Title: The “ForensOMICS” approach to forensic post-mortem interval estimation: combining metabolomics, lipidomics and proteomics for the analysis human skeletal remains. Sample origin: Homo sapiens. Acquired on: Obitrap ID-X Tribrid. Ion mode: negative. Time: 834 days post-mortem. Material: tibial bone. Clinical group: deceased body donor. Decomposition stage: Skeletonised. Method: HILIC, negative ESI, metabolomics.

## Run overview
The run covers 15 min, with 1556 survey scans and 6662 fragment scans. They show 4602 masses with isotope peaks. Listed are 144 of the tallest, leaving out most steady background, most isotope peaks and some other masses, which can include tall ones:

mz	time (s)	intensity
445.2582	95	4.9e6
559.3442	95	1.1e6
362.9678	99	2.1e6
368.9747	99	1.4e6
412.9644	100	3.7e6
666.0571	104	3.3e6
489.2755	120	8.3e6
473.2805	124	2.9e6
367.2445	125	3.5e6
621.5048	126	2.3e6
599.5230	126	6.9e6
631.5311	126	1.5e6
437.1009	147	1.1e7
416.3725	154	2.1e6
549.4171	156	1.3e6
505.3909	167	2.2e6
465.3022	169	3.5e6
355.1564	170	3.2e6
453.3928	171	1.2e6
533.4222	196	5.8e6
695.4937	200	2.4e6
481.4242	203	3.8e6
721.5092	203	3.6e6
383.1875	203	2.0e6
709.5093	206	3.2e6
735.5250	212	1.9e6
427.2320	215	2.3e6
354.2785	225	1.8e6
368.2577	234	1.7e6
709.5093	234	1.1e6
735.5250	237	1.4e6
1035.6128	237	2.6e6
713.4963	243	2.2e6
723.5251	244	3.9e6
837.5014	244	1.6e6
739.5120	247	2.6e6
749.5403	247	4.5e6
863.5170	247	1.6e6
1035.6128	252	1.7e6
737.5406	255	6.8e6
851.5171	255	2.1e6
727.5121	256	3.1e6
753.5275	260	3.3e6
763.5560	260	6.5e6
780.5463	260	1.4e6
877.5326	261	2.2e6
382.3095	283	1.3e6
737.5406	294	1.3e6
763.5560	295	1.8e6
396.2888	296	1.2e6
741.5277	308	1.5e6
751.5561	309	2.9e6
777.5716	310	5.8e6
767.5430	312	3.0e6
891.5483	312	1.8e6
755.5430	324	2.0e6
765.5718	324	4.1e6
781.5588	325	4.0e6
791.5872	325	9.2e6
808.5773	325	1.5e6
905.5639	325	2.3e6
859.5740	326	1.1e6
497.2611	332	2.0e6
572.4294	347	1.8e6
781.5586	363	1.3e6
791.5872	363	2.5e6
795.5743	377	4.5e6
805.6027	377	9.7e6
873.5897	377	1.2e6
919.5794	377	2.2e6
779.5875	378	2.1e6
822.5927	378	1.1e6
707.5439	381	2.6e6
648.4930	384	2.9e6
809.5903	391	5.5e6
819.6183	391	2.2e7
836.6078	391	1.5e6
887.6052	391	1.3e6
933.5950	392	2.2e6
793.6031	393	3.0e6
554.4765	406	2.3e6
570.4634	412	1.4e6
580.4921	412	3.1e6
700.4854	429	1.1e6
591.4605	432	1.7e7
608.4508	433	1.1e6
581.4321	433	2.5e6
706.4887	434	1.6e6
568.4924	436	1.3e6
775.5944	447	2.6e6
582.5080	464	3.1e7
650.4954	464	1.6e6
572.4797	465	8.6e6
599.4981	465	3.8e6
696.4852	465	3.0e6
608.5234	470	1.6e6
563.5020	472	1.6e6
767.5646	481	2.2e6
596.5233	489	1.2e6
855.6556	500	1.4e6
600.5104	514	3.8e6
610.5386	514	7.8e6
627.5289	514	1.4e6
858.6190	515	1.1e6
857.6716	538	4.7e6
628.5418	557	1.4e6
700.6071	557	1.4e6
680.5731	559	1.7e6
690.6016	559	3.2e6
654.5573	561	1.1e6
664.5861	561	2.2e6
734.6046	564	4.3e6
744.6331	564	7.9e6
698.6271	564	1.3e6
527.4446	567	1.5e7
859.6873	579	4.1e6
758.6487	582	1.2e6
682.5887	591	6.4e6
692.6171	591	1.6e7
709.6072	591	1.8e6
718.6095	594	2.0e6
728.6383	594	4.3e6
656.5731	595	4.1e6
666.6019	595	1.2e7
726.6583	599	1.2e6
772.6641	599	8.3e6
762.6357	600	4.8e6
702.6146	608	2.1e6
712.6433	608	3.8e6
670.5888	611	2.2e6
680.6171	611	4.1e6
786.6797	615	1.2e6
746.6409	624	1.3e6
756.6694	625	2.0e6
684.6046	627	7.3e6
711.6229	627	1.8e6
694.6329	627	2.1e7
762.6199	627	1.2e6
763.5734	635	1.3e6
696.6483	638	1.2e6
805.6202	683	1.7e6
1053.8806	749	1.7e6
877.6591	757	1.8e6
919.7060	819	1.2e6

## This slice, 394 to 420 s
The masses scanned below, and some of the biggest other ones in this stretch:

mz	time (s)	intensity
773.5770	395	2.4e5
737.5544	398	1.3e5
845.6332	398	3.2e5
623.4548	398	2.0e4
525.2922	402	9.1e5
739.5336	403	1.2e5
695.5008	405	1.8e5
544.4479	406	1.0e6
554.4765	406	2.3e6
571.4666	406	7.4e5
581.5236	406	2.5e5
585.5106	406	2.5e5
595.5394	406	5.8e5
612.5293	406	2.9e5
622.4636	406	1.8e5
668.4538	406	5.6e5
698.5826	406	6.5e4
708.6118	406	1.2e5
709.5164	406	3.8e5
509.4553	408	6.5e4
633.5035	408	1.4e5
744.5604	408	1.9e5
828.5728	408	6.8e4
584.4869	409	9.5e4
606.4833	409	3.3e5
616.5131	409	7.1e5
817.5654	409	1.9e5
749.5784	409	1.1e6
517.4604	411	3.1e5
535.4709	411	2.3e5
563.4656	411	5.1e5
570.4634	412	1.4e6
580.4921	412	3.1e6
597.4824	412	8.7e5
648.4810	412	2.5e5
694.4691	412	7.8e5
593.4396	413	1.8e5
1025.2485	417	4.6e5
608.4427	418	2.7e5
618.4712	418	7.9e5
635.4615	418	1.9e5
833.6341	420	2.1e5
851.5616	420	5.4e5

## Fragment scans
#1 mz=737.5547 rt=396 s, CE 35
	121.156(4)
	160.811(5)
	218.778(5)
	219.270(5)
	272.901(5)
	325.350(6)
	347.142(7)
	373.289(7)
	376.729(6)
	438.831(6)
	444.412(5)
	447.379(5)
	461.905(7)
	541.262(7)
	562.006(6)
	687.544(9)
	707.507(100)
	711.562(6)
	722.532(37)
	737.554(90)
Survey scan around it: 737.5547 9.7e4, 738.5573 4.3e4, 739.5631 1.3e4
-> Formula candidates: C43H77O9- 0.31. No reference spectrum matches.

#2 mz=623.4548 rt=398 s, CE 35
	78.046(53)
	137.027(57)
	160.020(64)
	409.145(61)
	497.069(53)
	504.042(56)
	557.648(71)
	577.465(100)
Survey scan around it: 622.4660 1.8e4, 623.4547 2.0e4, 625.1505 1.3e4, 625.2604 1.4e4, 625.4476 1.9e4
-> Ion formula probably C34H62F3O6-. This ion alone may not settle the call. Much of the strong signal is not assigned to this ion.

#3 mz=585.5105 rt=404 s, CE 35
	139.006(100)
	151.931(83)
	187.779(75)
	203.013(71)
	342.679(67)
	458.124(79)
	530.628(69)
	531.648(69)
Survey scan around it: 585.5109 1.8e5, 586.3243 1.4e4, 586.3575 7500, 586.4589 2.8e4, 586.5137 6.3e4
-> Reads as inorganic or metal-containing ion. (p = 0.65)

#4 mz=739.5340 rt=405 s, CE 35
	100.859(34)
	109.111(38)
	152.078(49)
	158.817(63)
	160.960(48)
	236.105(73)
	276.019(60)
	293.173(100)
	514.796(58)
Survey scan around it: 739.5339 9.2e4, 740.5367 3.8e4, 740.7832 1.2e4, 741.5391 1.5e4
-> Ion formula probably C42H75O10-. This ion alone may not settle the call. Much of the strong signal is not assigned to this ion.

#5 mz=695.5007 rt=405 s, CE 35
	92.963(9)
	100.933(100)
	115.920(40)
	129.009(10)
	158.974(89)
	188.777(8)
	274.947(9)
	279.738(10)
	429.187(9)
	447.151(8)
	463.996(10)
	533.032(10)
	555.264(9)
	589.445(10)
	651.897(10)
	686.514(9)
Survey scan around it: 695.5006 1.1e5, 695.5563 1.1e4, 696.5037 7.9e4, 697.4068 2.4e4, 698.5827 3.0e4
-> Reads as inorganic or metal-containing ion. (p = 0.80)

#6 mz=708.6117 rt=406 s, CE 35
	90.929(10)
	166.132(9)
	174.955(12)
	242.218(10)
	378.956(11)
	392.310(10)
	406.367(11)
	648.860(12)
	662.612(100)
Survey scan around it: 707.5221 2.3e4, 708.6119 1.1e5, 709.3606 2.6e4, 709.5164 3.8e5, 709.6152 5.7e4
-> Tentatively the lipid Cer 42:2;O3 (C42H81NO4, [M+HCOO]-). (p = 0.69).
Peak formulas, by exact mass:
662.612: C42H80NO4-
406.367: C26H48NO2-

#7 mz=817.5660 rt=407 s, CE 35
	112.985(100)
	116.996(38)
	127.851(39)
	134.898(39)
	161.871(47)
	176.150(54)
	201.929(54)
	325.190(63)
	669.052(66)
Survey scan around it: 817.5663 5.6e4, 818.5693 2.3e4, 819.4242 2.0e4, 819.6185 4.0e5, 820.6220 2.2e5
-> Composition C41H83N2NaO10P-; not identified further. This ion alone may not settle the call. (p = 0.94).
Peak formulas, by exact mass:
112.985: C2H2NaO4-

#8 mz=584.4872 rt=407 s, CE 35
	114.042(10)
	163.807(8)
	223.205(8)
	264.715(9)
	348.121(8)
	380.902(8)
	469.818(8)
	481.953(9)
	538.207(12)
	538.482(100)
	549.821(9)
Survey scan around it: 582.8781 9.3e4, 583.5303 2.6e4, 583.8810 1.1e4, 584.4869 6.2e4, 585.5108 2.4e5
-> Ion formula probably C34H66NO6-. (p = 0.65).
Peak formulas, by exact mass:
538.482: C33H64NO4-
223.205: C15H27O-

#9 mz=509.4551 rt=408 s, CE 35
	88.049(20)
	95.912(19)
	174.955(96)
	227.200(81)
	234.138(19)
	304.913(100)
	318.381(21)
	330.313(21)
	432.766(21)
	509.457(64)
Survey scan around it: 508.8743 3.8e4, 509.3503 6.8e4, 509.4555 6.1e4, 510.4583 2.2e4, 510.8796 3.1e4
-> Composition C32H61O4-; not identified further. Much of the strong signal is not assigned to this ion. The spectrum may be mixed.

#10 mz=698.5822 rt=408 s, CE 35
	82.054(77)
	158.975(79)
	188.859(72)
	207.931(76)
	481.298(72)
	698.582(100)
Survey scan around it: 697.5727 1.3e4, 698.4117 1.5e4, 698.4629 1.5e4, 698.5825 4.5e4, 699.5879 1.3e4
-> Reads as inorganic or metal-containing ion. (p = 0.65)

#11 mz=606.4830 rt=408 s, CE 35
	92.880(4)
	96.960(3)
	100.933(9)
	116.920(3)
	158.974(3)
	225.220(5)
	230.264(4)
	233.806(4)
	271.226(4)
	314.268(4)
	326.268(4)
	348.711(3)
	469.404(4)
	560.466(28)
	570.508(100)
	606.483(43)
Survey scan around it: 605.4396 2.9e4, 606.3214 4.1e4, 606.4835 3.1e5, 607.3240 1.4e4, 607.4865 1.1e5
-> C34H69ClNO5-; most likely C34H69NO5 as [M+Cl]-. No structure assigned. (p = 0.93).
Peak formulas, by exact mass:
606.483: C34H69ClNO5- (precursor)
570.508: C34H68NO5-
326.268: C19H36NO3-
271.226: C16H31O3-
225.220: C15H29O-

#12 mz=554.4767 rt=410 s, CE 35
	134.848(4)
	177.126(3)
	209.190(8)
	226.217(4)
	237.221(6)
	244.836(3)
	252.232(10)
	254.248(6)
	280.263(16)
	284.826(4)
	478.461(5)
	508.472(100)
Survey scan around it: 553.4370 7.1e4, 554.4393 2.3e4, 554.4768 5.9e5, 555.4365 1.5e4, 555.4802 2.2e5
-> Composition C33H64NO5-; not identified further. (p = 1.00). Likely class: Sphingolipids.
Peak formulas, by exact mass:
508.472: C32H62NO3-
478.461: C31H60NO2-
280.263: C18H34NO-
254.248: C16H32NO-
252.232: C16H30NO-
237.221: C16H29O-
226.217: C14H28NO-
209.190: C14H25O-

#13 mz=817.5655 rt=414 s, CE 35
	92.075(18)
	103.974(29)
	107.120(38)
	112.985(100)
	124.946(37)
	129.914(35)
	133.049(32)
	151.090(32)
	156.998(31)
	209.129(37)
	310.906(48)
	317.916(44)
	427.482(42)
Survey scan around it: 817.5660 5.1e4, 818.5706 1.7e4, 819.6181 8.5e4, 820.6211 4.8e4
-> Ion formula probably C41H83N2NaO10P-. This ion alone may not settle the call.

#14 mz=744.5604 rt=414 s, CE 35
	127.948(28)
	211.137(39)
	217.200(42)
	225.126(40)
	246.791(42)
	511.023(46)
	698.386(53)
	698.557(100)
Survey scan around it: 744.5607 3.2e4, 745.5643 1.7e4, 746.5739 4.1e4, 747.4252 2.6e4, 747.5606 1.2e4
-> Composition C41H78NO10-; not identified further. This scan alone may not settle the call. Much of the strong signal is not assigned to this ion.

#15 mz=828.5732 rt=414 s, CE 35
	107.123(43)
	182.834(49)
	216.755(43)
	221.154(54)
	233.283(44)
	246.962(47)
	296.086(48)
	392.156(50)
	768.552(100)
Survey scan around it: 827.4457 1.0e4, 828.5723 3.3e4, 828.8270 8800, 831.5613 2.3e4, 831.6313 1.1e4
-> Ion formula probably C45H83NO10P-. (p = 0.75).
Peak formulas, by exact mass:
768.552: C43H79NO8P-
246.962: C7H4O8P-
221.154: C14H21O2-

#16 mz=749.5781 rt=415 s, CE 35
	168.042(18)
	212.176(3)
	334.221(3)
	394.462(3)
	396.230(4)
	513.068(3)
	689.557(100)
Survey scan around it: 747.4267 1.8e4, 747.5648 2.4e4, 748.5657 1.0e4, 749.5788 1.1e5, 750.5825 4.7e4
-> Fragments are those of a sphingomyelin. Mass fits SM 34:0;O2, C39H81N2O6P, as [M+HCOO]-.
Peak formulas, by exact mass:
689.557: C38H78N2O6P-
168.042: C4H11NO4P-

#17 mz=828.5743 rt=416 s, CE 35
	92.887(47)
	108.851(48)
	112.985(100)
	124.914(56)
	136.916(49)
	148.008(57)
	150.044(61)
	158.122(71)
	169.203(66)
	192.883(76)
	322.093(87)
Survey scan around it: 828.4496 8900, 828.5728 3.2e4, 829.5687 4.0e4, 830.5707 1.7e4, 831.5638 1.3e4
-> Ion formula probably C45H83NO10P-. Much of the strong signal is not assigned to this ion.

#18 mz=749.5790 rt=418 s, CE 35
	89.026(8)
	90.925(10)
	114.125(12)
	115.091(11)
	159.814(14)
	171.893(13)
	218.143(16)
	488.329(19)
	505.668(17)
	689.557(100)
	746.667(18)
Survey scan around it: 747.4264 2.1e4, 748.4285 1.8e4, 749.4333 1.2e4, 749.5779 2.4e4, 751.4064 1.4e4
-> Ion formula probably C40H82N2O8P-. (p = 0.59).
Peak formulas, by exact mass:
689.557: C38H78N2O6P-

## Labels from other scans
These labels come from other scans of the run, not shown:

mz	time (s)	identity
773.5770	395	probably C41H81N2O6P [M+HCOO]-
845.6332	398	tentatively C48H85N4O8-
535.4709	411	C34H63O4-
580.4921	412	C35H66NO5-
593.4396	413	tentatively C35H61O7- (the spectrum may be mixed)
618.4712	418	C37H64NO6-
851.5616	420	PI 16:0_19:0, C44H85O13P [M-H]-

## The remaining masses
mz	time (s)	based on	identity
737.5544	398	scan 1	unknown
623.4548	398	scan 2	tentatively C34H62F3O6- (the spectrum may be mixed)
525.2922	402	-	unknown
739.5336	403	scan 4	tentatively C42H75O10- (the spectrum may be mixed)
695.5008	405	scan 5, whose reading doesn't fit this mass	unknown
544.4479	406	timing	probably [M+Cl]- of the molecule that gives 554.4765 (C32H63NO3)
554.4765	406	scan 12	C33H64NO5-, which with 544.4479, 571.4666 and 622.4636 fits [M+HCOO]- of C32H63NO3
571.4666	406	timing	probably [M+NO3]- of the molecule that gives 554.4765 (C32H63NO3)
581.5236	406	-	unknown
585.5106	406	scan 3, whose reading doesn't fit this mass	unknown
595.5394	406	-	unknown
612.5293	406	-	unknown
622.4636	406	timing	probably [M+HCOO+HCOONa]- of the molecule that gives 554.4765 (C32H63NO3)
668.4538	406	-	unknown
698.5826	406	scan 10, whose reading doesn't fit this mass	unknown
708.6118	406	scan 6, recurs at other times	tentatively Cer 42:2;O3, C42H81NO4 [M+HCOO]- (perhaps background, or a peak's tail)
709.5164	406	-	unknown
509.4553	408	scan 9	probably C32H61O4- (the spectrum may be mixed)
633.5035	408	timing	probably [M+NO3]- of the molecule that gives 606.4833 (C34H69NO5)
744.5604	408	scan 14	probably C41H78NO10- (the spectrum may be mixed)
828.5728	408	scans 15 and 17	tentatively C45H83NO10P-
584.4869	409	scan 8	tentatively C34H66NO6-
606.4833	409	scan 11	probably C34H69NO5 [M+Cl]-
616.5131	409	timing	probably [M+HCOO]- of the molecule that gives 606.4833 (C34H69NO5)
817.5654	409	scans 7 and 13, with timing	probably [M+HCOO+HCOONa]- of the molecule that gives 749.5784 (SM 34:0;O2)
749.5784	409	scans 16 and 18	SM 34:0;O2, C39H81N2O6P [M+HCOO]-
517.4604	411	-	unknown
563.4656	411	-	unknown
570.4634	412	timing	probably [M+Cl]- of the molecule that gives 580.4921 (C34H65NO3)
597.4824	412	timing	probably [M+NO3]- of the molecule that gives 580.4921 (C34H65NO3)
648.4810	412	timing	probably [M+HCOO+HCOONa]- of the molecule that gives 580.4921 (C34H65NO3)
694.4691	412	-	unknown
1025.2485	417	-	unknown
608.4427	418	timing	probably [M+Cl]- of the molecule that gives 618.4712 (C36H63NO4)
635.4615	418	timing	probably [M+NO3]- of the molecule that gives 618.4712 (C36H63NO4)
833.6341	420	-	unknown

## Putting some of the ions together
- At 406 s, 4 masses probably come from one molecule, C32H63NO3: 554.4765 [M+HCOO]-, 544.4479 [M+Cl]-, 571.4666 [M+NO3]- and 622.4636 [M+HCOO+HCOONa]-.
- At 409 s, 3 masses probably come from one molecule, C34H69NO5: 606.4833 [M+Cl]-, 616.5131 [M+HCOO]- and 633.5035 [M+NO3]-.
- At 409 s, 2 masses probably come from one molecule, SM 34:0;O2 (C39H81N2O6P): 749.5784 [M+HCOO]- and 817.5654 [M+HCOO+HCOONa]-.
- At 412 s, 4 masses probably come from one molecule, C34H65NO3: 580.4921 [M+HCOO]-, 570.4634 [M+Cl]-, 597.4824 [M+NO3]- and 648.4810 [M+HCOO+HCOONa]-.
- At 418 s, 3 masses probably come from one molecule, C36H63NO4: 618.4712 [M+HCOO]-, 608.4427 [M+Cl]- and 635.4615 [M+NO3]-.